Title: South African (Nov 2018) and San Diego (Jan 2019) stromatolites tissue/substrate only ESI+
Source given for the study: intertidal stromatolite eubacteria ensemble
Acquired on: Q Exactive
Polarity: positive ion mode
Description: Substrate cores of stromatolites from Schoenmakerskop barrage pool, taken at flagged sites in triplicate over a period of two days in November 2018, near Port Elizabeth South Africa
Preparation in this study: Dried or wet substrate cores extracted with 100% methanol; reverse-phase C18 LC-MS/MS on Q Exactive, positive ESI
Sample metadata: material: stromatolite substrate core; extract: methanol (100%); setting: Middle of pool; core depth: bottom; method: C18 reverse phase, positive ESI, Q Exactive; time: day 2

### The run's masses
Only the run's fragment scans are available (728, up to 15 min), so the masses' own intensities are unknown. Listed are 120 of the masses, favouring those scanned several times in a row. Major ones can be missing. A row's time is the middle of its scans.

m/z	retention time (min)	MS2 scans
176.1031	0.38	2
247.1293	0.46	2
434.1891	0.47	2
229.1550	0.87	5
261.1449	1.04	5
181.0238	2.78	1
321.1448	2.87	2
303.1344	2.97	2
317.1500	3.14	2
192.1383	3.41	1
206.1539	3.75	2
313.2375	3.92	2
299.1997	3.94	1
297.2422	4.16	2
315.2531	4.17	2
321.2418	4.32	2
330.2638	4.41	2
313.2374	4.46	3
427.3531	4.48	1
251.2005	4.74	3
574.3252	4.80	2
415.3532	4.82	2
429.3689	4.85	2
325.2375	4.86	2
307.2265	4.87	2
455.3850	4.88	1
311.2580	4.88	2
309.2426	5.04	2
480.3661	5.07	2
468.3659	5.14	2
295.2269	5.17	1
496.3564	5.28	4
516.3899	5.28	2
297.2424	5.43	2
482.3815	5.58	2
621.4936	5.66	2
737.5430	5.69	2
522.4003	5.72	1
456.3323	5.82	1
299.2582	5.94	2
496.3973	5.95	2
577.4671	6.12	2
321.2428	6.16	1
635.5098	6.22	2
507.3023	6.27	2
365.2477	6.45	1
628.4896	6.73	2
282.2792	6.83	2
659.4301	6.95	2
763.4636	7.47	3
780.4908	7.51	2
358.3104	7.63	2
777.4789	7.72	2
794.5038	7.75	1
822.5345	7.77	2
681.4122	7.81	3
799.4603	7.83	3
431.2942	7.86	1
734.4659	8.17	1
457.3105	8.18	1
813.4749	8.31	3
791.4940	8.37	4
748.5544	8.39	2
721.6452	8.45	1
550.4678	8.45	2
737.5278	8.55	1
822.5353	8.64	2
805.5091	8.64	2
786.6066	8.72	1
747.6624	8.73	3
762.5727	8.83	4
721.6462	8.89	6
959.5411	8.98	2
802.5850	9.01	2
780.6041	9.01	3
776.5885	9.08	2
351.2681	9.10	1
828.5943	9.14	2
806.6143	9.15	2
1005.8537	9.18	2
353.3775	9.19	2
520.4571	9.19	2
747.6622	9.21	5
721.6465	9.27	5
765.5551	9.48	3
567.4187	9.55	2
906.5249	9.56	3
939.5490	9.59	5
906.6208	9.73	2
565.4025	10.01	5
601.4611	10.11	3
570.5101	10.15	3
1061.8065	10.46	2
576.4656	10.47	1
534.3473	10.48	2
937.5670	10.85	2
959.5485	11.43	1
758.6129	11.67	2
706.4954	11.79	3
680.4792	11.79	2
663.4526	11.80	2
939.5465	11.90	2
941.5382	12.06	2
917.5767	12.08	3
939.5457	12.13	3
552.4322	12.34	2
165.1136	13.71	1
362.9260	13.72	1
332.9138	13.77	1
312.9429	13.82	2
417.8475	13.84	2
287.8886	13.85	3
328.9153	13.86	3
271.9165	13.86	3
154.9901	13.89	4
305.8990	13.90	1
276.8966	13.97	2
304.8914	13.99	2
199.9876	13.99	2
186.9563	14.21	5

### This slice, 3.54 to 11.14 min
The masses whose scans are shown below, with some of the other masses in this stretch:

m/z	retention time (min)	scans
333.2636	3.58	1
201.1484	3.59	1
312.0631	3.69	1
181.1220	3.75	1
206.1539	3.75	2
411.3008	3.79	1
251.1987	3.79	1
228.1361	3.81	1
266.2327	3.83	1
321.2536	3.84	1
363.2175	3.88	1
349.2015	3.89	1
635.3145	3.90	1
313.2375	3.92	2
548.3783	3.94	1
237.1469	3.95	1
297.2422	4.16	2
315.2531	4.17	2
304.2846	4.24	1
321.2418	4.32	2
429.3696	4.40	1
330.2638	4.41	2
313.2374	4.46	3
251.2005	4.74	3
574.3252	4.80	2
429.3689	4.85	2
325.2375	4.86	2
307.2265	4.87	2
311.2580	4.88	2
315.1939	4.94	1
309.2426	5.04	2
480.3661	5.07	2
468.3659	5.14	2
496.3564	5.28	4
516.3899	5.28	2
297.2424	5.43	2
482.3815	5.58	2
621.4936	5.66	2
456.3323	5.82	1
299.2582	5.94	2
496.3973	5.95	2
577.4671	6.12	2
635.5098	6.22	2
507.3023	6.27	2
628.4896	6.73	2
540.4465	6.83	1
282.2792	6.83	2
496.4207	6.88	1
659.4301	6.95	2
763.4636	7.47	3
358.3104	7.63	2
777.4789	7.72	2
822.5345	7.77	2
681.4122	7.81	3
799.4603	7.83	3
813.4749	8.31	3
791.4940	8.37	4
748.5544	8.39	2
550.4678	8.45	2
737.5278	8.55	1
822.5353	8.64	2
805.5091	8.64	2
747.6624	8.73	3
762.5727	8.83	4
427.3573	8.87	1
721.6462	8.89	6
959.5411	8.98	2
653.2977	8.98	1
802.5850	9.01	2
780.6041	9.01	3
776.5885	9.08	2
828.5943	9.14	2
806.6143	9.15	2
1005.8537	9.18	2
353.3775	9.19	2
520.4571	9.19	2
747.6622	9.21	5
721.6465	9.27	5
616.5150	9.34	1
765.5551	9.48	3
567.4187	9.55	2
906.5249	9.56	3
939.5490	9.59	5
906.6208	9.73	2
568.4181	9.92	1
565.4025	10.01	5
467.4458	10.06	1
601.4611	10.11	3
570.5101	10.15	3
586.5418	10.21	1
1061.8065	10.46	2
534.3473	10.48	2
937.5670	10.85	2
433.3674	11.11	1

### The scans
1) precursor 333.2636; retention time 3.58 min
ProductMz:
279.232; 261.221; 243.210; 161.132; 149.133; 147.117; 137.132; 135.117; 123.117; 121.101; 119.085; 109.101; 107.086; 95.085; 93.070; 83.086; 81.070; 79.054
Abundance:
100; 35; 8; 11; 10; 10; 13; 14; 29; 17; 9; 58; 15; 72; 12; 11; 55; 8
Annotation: Ion C18H37O5+, likely [M+H]+ of C18H36O5; structure open. (p = 1.00). Likely class: Fatty Acyls.
Peak assignments: 79.054 C6H7+ | 81.070 C6H9+ | 83.086 C6H11+ | 93.070 C7H9+ | 95.085 C7H11+ | 107.086 C8H11+ | 109.101 C8H13+ | 119.085 C9H11+ | 121.101 C9H13+ | 123.117 C9H15+ | 135.117 C10H15+ | 137.132 C10H17+ | 147.117 C11H15+ | 149.133 C11H17+ | 161.132 C12H17+ | 243.210 C18H27+ | 261.221 C18H29O+ | 279.232 C18H31O2+ loss of 3 H2O

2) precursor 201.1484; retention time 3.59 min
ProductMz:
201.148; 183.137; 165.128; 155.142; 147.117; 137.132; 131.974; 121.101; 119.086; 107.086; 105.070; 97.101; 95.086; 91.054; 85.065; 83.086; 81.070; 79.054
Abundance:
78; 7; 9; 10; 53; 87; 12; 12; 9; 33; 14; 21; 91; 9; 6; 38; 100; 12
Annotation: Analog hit: Brassylic acid | O=C(O)CCCCCCCCCCCC(=O)O | [M+H-H2O]+ | delta -26.0157 | -C2H2. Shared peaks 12, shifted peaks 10. Ion formula C11H21O3+. Treat the relationship as a lead only.
Peak assignments: 79.054 C6H7+ | 81.070 C6H9+ | 83.086 C6H11+ | 85.065 C5H9O+ | 91.054 C7H7+ | 95.086 C7H11+ | 97.101 C7H13+ | 105.070 C8H9+ | 107.086 C8H11+ | 119.086 C9H11+ | 121.101 C9H13+ | 137.132 C10H17+ loss of CH2O2 + H2O | 147.117 C11H15+ loss of 3 H2O | 155.142 C10H19O+ loss of CH2O2 | 165.128 C11H17O+ loss of 2 H2O | 183.137 C11H19O2+ loss of H2O | 201.148 C11H21O3+ precursor

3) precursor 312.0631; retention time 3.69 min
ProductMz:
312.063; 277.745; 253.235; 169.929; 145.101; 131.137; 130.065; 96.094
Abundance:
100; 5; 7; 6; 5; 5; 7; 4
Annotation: Ion formula C18H11NNaO3+; adduct and structure open. Another ion of the same compound would help confirm this.

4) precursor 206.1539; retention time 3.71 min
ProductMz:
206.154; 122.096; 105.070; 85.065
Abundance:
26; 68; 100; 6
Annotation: Ion C13H20NO+, likely [M+H]+ of C13H19NO; structure open. (p = 1.00). Likely class: Fatty Acyls.
Peak assignments: 85.065 C5H9O+ | 105.070 C8H9+ | 122.096 C8H12N+ loss of C5H8O | 206.154 C13H20NO+ precursor
Structure candidates for C13H19NO [M+H]+, most likely first: 0.19 N-(2-phenylethyl)pentanamide, CCCCC(=O)NCCc1ccccc1 | 0.19 3-methyl-n-(2-phenylethyl)butanamide, CC(C)CC(=O)NCCc1ccccc1 | 0.03 2-Methylbutyric acid 2-phenylethylamide, CCC(C)C(=O)NCCc1ccccc1 | 0.59 other

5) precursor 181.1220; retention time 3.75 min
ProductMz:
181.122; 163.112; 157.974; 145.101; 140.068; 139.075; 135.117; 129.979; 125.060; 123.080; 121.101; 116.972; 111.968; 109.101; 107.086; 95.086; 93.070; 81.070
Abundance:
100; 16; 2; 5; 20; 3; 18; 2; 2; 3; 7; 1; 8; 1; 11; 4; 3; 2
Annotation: [M+H]+ of C11H16O2, probably Dihydroactinidiolide, CC1(C)CCCC2(C)OC(=O)C=C12. (p = 0.84).
Peak assignments: 81.070 C6H9+ | 93.070 C7H9+ loss of C4H8O2 | 95.086 C7H11+ loss of C4H6O2 | 107.086 C8H11+ loss of C3H6O2 | 109.101 C8H13+ loss of C3H4O2 | 121.101 C9H13+ loss of C2H4O2 | 123.080 C8H11O+ loss of C3H6O | 125.060 C7H9O2+ loss of C4H8 | 135.117 C10H15+ loss of CH2O2 | 139.075 C8H11O2+ loss of C3H6 | 145.101 C11H13+ loss of 2 H2O | 163.112 C11H15O+ loss of H2O | 181.122 C11H17O2+ precursor
Structure candidates for C11H16O2 [M+H]+, most likely first: 0.84 Dihydroactinidiolide, CC1(C)CCCC2(C)OC(=O)C=C12 | 0.16 other

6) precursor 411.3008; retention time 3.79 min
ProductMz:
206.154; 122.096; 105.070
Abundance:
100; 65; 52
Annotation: Appears at about the same time as scan 4, and the two masses fit one molecule, C13H19NO, as [M+H]+ there and [2M+H]+ here. The ion is then C26H39N2O2+.
Peak assignments: 105.070 C8H9+ | 122.096 C8H12N+ | 206.154 C13H20NO+

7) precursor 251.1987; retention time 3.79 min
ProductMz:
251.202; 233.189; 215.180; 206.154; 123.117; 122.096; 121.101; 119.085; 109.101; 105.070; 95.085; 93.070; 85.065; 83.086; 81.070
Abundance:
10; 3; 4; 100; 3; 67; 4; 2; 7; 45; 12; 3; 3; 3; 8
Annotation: By mass alone: 109.101 C8H13+, 105.070 C8H9+, 95.085 C7H11+, 81.070 C6H9+.

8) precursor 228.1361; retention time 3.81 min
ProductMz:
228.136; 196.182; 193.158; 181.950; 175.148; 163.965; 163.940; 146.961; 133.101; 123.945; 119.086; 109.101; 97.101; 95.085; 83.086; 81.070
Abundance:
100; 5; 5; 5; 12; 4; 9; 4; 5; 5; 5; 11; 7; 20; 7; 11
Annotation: Elutes with scan 4, and the two masses fit one molecule, C13H19NO, as [M+H]+ there and [M+Na]+ here. So this ion is probably C13H19NNaO+.
Peak assignments: 81.070 C6H9+ | 83.086 C6H11+ | 95.085 C7H11+ | 97.101 C7H13+ | 109.101 C8H13+ | 119.086 C9H11+ | 133.101 C10H13+ loss of C3H6NNaO | 175.148 C13H19+ loss of NNaO | 228.136 C13H19NNaO+ precursor

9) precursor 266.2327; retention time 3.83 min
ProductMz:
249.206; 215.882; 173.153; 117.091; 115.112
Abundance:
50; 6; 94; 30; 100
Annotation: [M+NH4]+ of C13H28O4, probably Tri(propylene glycol) butyl ether, CCCCOCC(C)OCC(C)OCC(C)O. (p = 0.71). Likely class: Organooxygen compounds.
Peak assignments: 115.112 C7H15O+ | 117.091 C6H13O2+ | 173.153 C10H21O2+ | 249.206 C13H29O4+ loss of NH3
Structure candidates for C13H28O4 [M+NH4]+, most likely first: 0.71 Tri(propylene glycol) butyl ether, CCCCOCC(C)OCC(C)OCC(C)O | 0.08 3-[3-(3-butoxypropoxy)propoxy]propan-1-ol, CCCCOCCCOCCCOCCCO | 0.21 other

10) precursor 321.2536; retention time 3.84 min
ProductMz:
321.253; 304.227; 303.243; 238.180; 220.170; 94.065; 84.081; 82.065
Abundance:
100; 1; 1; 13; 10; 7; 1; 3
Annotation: Tentative composition C19H33N2O2+. (p = 0.82).
Peak assignments: 82.065 C5H8N+ | 84.081 C5H10N+ | 94.065 C6H8N+ | 220.170 C14H22NO+ | 238.180 C14H24NO2+ loss of C5H9N | 303.243 C19H31N2O+ loss of H2O | 304.227 C19H30NO2+ loss of NH3 | 321.253 C19H33N2O2+ precursor

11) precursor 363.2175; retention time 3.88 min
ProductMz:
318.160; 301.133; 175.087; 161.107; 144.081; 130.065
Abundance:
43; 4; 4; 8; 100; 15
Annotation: Tentative composition C22H27N4O+. (p = 0.58).
Peak assignments: 130.065 C9H8N+ | 144.081 C10H10N+ | 161.107 C10H13N2+ | 175.087 C10H11N2O+ | 318.160 C20H20N3O+ loss of C2H7N

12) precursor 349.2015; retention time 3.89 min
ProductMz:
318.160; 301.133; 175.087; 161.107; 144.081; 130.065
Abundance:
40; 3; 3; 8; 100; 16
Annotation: Losses from the precursor: CH5N to 318.160. By mass alone: 161.107 C10H13N2+, 144.081 C10H10N+, 130.065 C9H8N+. Tentative formulas, best first: C21H25N4O+ 0.14.

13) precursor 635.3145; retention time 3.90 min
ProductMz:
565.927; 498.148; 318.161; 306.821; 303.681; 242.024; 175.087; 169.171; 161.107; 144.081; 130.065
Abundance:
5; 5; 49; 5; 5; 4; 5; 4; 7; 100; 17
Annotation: By mass alone: 161.107 C10H13N2+, 144.081 C10H10N+, 130.065 C9H8N+. Tentative formulas, best first: C39H44ClN4O2+ 0.09.

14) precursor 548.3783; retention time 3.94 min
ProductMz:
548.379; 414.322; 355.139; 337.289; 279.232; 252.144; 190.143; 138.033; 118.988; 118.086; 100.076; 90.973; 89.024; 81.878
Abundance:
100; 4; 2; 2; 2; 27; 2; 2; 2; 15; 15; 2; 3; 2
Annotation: Tentative composition C28H54NO9+. (p = 0.59).
Peak assignments: 89.024 C3H5O3+ | 100.076 C5H10NO+ | 118.086 C5H12NO2+ | 190.143 C9H20NO3+ | 252.144 C10H22NO6+ | 279.232 C18H31O2+ | 337.289 C25H37+ | 414.322 C23H44NO5+ | 548.379 C28H54NO9+ precursor

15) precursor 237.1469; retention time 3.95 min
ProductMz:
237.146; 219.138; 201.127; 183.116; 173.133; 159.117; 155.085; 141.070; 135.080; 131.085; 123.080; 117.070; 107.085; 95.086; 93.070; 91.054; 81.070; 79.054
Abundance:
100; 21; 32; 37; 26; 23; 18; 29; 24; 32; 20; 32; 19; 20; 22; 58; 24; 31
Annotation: Tentative composition C12H22NaO3+. This spectrum alone may not be enough to confirm it. (p = 0.56).
Peak assignments: 79.054 C6H7+ | 81.070 C6H9+ | 91.054 C7H7+ | 93.070 C7H9+ | 95.086 C7H11+ | 107.085 C8H11+ | 117.070 C9H9+ | 123.080 C8H11O+ | 131.085 C10H11+ | 135.080 C9H11O+ | 159.117 C12H15+ | 237.146 C12H22NaO3+ precursor

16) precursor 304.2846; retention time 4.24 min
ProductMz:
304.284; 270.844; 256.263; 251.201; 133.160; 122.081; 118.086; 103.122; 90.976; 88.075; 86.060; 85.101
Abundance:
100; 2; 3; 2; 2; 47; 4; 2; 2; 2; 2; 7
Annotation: Tentatively N,N-bis(2-hydroxyethyl)tridecan-1-amine oxide, CCCCCCCCCCCCC[N+]([O-])(CCO)CCO or a related isomer (C17H37NO3, [M+H]+). (p = 0.64). Likely class: Organonitrogen compounds.
Peak assignments: 85.101 C6H13+ | 86.060 C4H8NO+ | 118.086 C5H12NO2+ | 122.081 C4H12NO3+ | 256.263 C16H34NO+ loss of CH4O2 | 304.284 C17H38NO3+ precursor

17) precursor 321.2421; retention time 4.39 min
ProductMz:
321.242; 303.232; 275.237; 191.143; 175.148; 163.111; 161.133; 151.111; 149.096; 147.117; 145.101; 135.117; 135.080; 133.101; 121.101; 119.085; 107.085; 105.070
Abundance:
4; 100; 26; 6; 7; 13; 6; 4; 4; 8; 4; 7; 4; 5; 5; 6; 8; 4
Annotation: Tentatively 12,15-Epoxy-13,14-dimethyloctadeca-12,14,16-trienoic acid, CC=Cc1oc(CCCCCCCCCCC(=O)O)c(C)c1C or a related isomer (C20H32O3, [M+H]+). (p = 0.58).
Peak assignments: 107.085 C8H11+ | 119.085 C9H11+ | 121.101 C9H13+ | 133.101 C10H13+ | 135.117 C10H15+ | 147.117 C11H15+ | 149.096 C10H13O+ | 161.133 C12H17+ | 163.111 C11H15O+ | 175.148 C13H19+ | 191.143 C13H19O+ | 275.237 C19H31O+ loss of CH2O2 | 303.232 C20H31O2+ loss of H2O | 321.242 C20H33O3+ precursor

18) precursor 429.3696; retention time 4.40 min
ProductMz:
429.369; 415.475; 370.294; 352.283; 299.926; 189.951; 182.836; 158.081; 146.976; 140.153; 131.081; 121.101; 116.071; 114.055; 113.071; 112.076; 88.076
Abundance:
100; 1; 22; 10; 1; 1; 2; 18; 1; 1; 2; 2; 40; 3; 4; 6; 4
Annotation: Tentative composition C24H49N2O4+. (p = 0.69). Likely class: Carboxylic acids and derivatives.
Peak assignments: 88.076 C4H10NO+ | 112.076 C6H10NO+ | 113.071 C5H9N2O+ | 114.055 C5H8NO2+ | 116.071 C5H10NO2+ | 121.101 C9H13+ | 131.081 C5H11N2O2+ | 158.081 C7H12NO3+ | 370.294 C21H40NO4+ loss of C3H9N | 429.369 C24H49N2O4+ precursor

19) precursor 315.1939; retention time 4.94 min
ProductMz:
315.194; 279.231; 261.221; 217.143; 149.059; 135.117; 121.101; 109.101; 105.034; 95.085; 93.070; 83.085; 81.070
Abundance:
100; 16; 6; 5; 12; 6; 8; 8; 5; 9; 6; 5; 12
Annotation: Tentative composition C18H28NaO3+. Another ion of the same compound would help confirm this. (p = 0.70).
Peak assignments: 81.070 C6H9+ | 83.085 C6H11+ | 93.070 C7H9+ | 95.085 C7H11+ | 105.034 C7H5O+ | 109.101 C8H13+ | 121.101 C9H13+ | 135.117 C10H15+ | 149.059 C9H9O2+ | 315.194 C18H28NaO3+ precursor

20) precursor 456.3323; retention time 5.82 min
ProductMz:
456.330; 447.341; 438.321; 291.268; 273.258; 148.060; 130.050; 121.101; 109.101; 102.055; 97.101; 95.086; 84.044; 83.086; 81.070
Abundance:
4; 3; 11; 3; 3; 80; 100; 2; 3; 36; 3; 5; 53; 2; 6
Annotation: Tentatively 2-(3-oxoicosanoylamino)pentanedioic acid, CCCCCCCCCCCCCCCCCC(=O)CC(=O)NC(CCC(=O)O)C(=O)O or a related isomer (C25H45NO6, [M+H]+). (p = 0.52). Likely class: Carboxylic acids and derivatives.
Peak assignments: 81.070 C6H9+ | 84.044 C4H6NO+ | 95.086 C7H11+ | 102.055 C4H8NO2+ | 130.050 C5H8NO3+ | 148.060 C5H10NO4+ | 438.321 C25H44NO5+ loss of H2O | 456.330 C25H46NO6+ precursor
Structure candidates for C25H45NO6 [M+H]+, most likely first: 0.13 2-(3-oxoicosanoylamino)pentanedioic acid, CCCCCCCCCCCCCCCCCC(=O)CC(=O)NC(CCC(=O)O)C(=O)O | 0.87 other

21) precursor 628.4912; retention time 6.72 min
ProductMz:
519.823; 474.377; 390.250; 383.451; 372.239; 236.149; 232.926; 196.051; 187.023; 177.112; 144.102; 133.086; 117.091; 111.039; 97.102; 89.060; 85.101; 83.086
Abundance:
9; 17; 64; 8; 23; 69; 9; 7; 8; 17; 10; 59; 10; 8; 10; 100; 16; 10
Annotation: By mass alone: 144.102 C7H14NO2+, 133.086 C6H13O3+, 117.091 C6H13O2+, 97.102 C7H13+, 89.060 C4H9O2+, 85.101 C6H13+, 83.086 C6H11+.

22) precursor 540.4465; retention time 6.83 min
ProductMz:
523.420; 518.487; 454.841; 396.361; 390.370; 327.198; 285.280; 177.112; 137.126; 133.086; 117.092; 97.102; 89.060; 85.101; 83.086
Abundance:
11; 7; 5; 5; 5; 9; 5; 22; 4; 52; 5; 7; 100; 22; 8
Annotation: Tentatively CCCCCCCCCCCCCCOCCOCCOCCOCCOCCOCCOCCO or a related isomer (C28H58O8, [M+NH4]+). (p = 0.51). Likely class: Organooxygen compounds.
Peak assignments: 83.086 C6H11+ | 85.101 C6H13+ | 97.102 C7H13+ | 117.092 C6H13O2+ | 523.420 C28H59O8+ loss of NH3

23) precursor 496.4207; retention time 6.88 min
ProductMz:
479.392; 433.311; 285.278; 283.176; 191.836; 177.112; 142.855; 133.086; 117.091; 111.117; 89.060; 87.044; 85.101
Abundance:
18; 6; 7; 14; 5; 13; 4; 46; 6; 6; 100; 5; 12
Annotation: Tentatively 3,6,9,12,15,18-Hexaoxadotriacontan-1-ol, CCCCCCCCCCCCCCOCCOCCOCCOCCOCCOCCO or a related isomer (C26H54O7, [M+NH4]+). (p = 0.59). Likely class: Organooxygen compounds.
Peak assignments: 85.101 C6H13+ | 87.044 C4H7O2+ | 111.117 C8H15+ | 117.091 C6H13O2+ | 283.176 C12H27O7+ | 479.392 C26H55O7+ loss of NH3

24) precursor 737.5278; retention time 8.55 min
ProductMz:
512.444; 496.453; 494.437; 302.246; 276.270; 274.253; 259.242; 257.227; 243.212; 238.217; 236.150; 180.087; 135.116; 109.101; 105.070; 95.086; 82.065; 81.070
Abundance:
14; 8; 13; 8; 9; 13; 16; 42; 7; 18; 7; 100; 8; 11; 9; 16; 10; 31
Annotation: By mass alone: 135.116 C10H15+, 109.101 C8H13+, 105.070 C8H9+, 95.086 C7H11+, 82.065 C5H8N+, 81.070 C6H9+.

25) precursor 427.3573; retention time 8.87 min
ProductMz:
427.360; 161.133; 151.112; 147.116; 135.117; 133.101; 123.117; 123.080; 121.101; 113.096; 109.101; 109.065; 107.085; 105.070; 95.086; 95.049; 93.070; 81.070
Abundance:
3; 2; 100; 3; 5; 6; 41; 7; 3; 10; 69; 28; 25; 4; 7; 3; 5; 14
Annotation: Ion formula C29H47O2+; adduct and structure open. (p = 0.99). Likely class: Prenol lipids.
Peak assignments: 81.070 C6H9+ | 93.070 C7H9+ | 95.086 C7H11+ | 107.085 C8H11+ | 109.065 C7H9O+ | 109.101 C8H13+ | 113.096 C7H13O+ | 123.080 C8H11O+ | 123.117 C9H15+ | 133.101 C10H13+ | 135.117 C10H15+ | 151.112 C10H15O+ | 427.360 C29H47O2+ precursor

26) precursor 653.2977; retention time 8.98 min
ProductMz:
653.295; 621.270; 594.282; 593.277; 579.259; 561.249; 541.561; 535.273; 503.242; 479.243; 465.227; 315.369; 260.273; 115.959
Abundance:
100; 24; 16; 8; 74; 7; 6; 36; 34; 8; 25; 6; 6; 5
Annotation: Ion C37H41N4O7+, likely [M+H]+ of C37H40N4O7; structure open. (p = 0.95). Likely class: Tetrapyrroles and derivatives.
Peak assignments: 465.227 C28H33O6+ | 503.242 C31H35O6+ | 535.273 C35H37NO4+• | 561.249 C34H33N4O4+ loss of C3H8O3 | 579.259 C34H35N4O5+ loss of C3H6O2 | 594.282 C35H38N4O5+• | 621.270 C36H37N4O6+ loss of CH4O | 653.295 C37H41N4O7+ precursor
Structure candidates for C37H40N4O7 [M+H]+, most likely first: 0.27 C=Cc1c(C)c2cc3nc(c4c5nc(cc6[nH]c(cc1[nH]2)c(C)c6CC)C(C)=C5C(=O)OC4(OC)C(=O)OC)C(CCC(=O)OC)C3C | 0.24 C=Cc1c2[nH]c(c1C)C=C1N=C(C(=C(O)C(=O)OC)C3=NC(=CC4=NC(=C2)C(C)=C4CC)C(C)=C3C(=O)OC)C(CCC(=O)OC)C1C | 0.03 CCC1=C(C=O)c2cc3[nH]c(cc4nc(c5c6[nH]c(cc1n2)c(C)c6C(=O)C5(OC)C(=O)OC)C(CCC(=O)OC)C4C)c(C)c3CC (in silico) | 0.46 other

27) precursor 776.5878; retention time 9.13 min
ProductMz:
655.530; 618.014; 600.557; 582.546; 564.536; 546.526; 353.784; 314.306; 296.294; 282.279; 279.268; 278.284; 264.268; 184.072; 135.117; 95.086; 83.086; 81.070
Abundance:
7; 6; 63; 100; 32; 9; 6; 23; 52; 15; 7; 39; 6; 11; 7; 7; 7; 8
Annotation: Ion C42H82NO11+, likely [M+H]+ of C42H81NO11; structure open. (p = 0.90).
Peak assignments: 81.070 C6H9+ | 83.086 C6H11+ | 95.086 C7H11+ | 135.117 C10H15+ | 264.268 C18H34N+ | 278.284 C19H36N+ | 279.268 C19H35O+ | 282.279 C18H36NO+ | 296.294 C19H38NO+ | 314.306 C19H40NO2+ | 546.526 C36H68NO2+ | 564.536 C36H70NO3+ | 582.546 C36H72NO4+ | 600.557 C36H74NO5+

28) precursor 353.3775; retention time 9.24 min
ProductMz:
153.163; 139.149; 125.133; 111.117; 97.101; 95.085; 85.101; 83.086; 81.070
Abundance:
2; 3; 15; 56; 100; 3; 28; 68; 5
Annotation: Ion formula C24H49O+; adduct and structure open. (p = 0.97).
Peak assignments: 81.070 C6H9+ | 83.086 C6H11+ | 85.101 C6H13+ | 97.101 C7H13+ | 111.117 C8H15+ | 125.133 C9H17+

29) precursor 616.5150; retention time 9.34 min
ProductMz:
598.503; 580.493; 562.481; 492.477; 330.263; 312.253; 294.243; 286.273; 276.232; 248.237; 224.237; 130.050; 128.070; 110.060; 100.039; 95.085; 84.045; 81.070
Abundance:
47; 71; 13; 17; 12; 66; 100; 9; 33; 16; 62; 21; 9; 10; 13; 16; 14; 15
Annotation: Ion C35H70NO7+, likely [M+H]+ of C35H69NO7; structure open. (p = 0.72).
Peak assignments: 81.070 C6H9+ | 84.045 C4H6NO+ | 95.085 C7H11+ | 100.039 C4H6NO2+ | 110.060 C6H8NO+ | 128.070 C6H10NO2+ | 130.050 C5H8NO3+ | 224.237 C15H30N+ | 248.237 C17H30N+ | 276.232 C18H30NO+ | 286.273 C17H36NO2+ | 294.243 C18H32NO2+ | 312.253 C18H34NO3+ | 330.263 C18H36NO4+ | 492.477 C32H62NO2+ | 562.481 C35H64NO4+ loss of 3 H2O | 580.493 C35H66NO5+ loss of 2 H2O | 598.503 C35H68NO6+ loss of H2O

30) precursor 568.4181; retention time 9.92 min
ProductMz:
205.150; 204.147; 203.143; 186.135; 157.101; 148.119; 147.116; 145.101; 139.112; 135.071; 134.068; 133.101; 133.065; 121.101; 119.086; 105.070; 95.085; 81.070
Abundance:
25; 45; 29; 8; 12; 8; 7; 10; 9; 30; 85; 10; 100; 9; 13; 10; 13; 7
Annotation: By mass alone: 157.101 C12H13+, 147.116 C11H15+, 145.101 C11H13+, 139.112 C9H15O+, 133.101 C10H13+, 121.101 C9H13+, 119.086 C9H11+, 105.070 C8H9+, 95.085 C7H11+, 81.070 C6H9+.

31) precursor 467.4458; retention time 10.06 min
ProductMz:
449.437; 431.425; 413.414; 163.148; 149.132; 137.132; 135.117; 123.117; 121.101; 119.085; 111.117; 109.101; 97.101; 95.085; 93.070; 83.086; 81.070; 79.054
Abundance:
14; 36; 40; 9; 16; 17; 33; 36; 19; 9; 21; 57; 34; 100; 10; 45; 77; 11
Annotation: Ion C30H59O3+, likely [M+H]+ of C30H58O3; structure open. (p = 0.77). Likely class: Fatty Acyls.
Peak assignments: 79.054 C6H7+ | 81.070 C6H9+ | 83.086 C6H11+ | 93.070 C7H9+ | 95.085 C7H11+ | 97.101 C7H13+ | 109.101 C8H13+ | 111.117 C8H15+ | 119.085 C9H11+ | 121.101 C9H13+ | 123.117 C9H15+ | 135.117 C10H15+ | 137.132 C10H17+ | 149.132 C11H17+ | 163.148 C12H19+ | 413.414 C30H53+ loss of 3 H2O | 431.425 C30H55O+ loss of 2 H2O

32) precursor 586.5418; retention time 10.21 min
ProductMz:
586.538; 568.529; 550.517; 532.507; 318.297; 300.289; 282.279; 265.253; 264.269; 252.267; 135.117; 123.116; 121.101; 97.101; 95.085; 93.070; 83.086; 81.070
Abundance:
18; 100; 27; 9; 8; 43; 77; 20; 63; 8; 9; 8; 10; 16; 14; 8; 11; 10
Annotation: [M+H]+ of Cer 35:0;O4, C35H71NO5. (p = 0.92).
Peak assignments: 81.070 C6H9+ | 83.086 C6H11+ | 93.070 C7H9+ | 95.085 C7H11+ | 97.101 C7H13+ | 121.101 C9H13+ | 123.116 C9H15+ | 135.117 C10H15+ | 252.267 C17H34N+ | 264.269 C18H34N+ | 265.253 C18H33O+ | 282.279 C18H36NO+ | 300.289 C18H38NO2+ | 532.507 C35H66NO2+ loss of 3 H2O | 568.529 C35H70NO4+ loss of H2O | 586.538 C35H72NO5+ precursor

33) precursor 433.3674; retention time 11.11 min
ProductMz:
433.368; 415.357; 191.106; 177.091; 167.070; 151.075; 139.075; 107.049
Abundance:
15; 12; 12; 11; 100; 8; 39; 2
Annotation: Ion C28H49O3+, likely [M+H]+ of C28H48O3; structure open. (p = 0.87). Likely class: Prenol lipids.
Peak assignments: 139.075 C8H11O2+ | 151.075 C9H11O2+ | 167.070 C9H11O3+ | 177.091 C11H13O2+ | 191.106 C12H15O2+ | 415.357 C28H47O2+ loss of H2O | 433.368 C28H49O3+ precursor
Structure candidates for C28H48O3 [M+H]+, most likely first: 0.26 Cc1c(C)c2c(c(O)c1O)CCC(C)(CCCC(C)CCCC(C)CCCC(C)C)O2 | 0.17 COc1cc2c(c(C)c1O)OC(C)(CCCC(C)CCCC(C)CCCC(C)C)CC2 | 0.08 CC1=C(C)C2(O)OC(C)(CCCC(C)CCCC(C)CCCC(C)C)CCC2=CC1=O | 0.05 CCCCCCCCCCCCCCCCCCCCC1=C(C)C(=O)C=C(OC)C1=O (in silico) | 0.44 other

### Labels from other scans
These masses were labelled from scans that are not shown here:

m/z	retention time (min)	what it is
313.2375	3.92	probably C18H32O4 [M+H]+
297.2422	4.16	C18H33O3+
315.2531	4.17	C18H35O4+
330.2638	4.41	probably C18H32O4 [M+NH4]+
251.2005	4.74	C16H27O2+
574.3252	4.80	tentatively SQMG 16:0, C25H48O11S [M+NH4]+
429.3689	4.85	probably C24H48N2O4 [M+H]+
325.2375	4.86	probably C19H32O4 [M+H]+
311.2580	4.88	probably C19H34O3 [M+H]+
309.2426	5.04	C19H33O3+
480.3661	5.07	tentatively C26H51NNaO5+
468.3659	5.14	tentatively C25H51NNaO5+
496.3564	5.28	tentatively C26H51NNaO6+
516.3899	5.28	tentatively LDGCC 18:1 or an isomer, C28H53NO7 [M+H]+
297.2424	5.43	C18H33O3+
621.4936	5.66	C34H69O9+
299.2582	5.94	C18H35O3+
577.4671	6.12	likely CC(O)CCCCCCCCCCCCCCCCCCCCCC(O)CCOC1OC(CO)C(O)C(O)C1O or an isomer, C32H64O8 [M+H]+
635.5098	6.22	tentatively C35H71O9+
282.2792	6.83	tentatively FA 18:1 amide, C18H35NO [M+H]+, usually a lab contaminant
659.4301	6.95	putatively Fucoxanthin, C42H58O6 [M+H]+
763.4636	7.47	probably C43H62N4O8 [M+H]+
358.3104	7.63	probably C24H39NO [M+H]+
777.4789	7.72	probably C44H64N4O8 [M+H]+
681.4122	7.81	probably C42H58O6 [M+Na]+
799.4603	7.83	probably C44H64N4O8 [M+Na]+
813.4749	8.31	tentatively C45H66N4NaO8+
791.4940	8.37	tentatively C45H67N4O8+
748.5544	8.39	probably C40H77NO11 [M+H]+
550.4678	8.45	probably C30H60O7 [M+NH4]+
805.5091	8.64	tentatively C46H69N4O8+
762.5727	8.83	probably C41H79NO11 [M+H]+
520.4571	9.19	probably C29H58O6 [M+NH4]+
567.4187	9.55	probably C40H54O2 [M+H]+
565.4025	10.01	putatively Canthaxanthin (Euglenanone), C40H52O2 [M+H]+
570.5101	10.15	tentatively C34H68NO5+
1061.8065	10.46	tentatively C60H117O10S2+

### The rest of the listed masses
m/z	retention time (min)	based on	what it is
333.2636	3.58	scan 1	probably C18H36O5 [M+H]+
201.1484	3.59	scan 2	C11H21O3+
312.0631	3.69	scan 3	probably C18H11NNaO3+
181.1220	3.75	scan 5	likely Dihydroactinidiolide, C11H16O2 [M+H]+
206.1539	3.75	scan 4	probably C13H19NO [M+H]+
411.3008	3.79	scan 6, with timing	probably [2M+H]+ of the molecule that gives 206.1539 (C13H19NO)
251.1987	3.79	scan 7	no label
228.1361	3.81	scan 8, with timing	probably [M+Na]+ of the molecule that gives 206.1539 (C13H19NO)
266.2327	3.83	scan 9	likely Tri(propylene glycol) butyl ether, C13H28O4 [M+NH4]+, usually a lab contaminant
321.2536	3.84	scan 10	tentatively C19H33N2O2+
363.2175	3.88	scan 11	tentatively C22H27N4O+
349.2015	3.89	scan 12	no label
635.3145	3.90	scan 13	no label
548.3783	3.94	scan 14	tentatively C28H54NO9+
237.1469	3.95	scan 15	tentatively C12H22NaO3+
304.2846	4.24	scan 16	tentatively N,N-bis(2-hydroxyethyl)tridecan-1-amine oxide or an isomer, C17H37NO3 [M+H]+, usually a lab contaminant
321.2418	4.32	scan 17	tentatively 12,15-Epoxy-13,14-dimethyloctadeca-12,14,16-trienoic acid or an isomer, C20H32O3 [M+H]+
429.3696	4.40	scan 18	tentatively C24H49N2O4+
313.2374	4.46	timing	probably [M+H]+ of the molecule that gives 330.2638 (C18H32O4)
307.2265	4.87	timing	probably [M+H-H2O]+ of the molecule that gives 325.2375 (C19H32O4)
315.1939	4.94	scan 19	tentatively C18H28NaO3+
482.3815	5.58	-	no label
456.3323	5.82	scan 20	tentatively 2-(3-oxoicosanoylamino)pentanedioic acid or an isomer, C25H45NO6 [M+H]+
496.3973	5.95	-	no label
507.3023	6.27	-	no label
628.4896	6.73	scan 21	no label
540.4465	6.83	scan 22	tentatively CCCCCCCCCCCCCCOCCOCCOCCOCCOCCOCCOCCO or an isomer, C28H58O8 [M+NH4]+, usually a lab contaminant
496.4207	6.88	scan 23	tentatively 3,6,9,12,15,18-Hexaoxadotriacontan-1-ol or an isomer, C26H54O7 [M+NH4]+, usually a lab contaminant
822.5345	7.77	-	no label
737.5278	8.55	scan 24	no label
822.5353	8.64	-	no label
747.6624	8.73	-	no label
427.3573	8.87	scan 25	C29H47O2+
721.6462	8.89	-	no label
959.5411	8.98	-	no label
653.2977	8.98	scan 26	probably C37H40N4O7 [M+H]+
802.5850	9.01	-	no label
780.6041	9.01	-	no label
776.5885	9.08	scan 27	probably C42H81NO11 [M+H]+
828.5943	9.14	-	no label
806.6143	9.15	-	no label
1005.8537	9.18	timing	probably [2M+H]+ of the molecule that gives 520.4571 (C29H58O6)
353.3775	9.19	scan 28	C24H49O+
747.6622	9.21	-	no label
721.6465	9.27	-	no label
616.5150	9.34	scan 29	probably C35H69NO7 [M+H]+
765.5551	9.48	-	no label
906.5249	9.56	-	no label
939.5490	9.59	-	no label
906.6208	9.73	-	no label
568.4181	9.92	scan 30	no label
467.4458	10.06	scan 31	probably C30H58O3 [M+H]+
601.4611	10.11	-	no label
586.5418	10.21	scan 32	Cer 35:0;O4, C35H71NO5 [M+H]+
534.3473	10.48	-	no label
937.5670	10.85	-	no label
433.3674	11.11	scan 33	probably C28H48O3 [M+H]+

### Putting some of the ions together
- At 3.75 min, 3 masses probably come from one molecule, C13H19NO: 206.1539 [M+H]+, 228.1361 [M+Na]+ and 411.3008 [2M+H]+.
- At 4.41 min, 2 masses probably come from one molecule, C18H32O4: 330.2638 [M+NH4]+ and 313.2374 [M+H]+.
- At 4.86 min, 2 masses probably come from one molecule, C19H32O4: 325.2375 [M+H]+ and 307.2265 [M+H-H2O]+.
- At 9.19 min, 2 masses probably come from one molecule, C29H58O6: 520.4571 [M+NH4]+ and 1005.8537 [2M+H]+.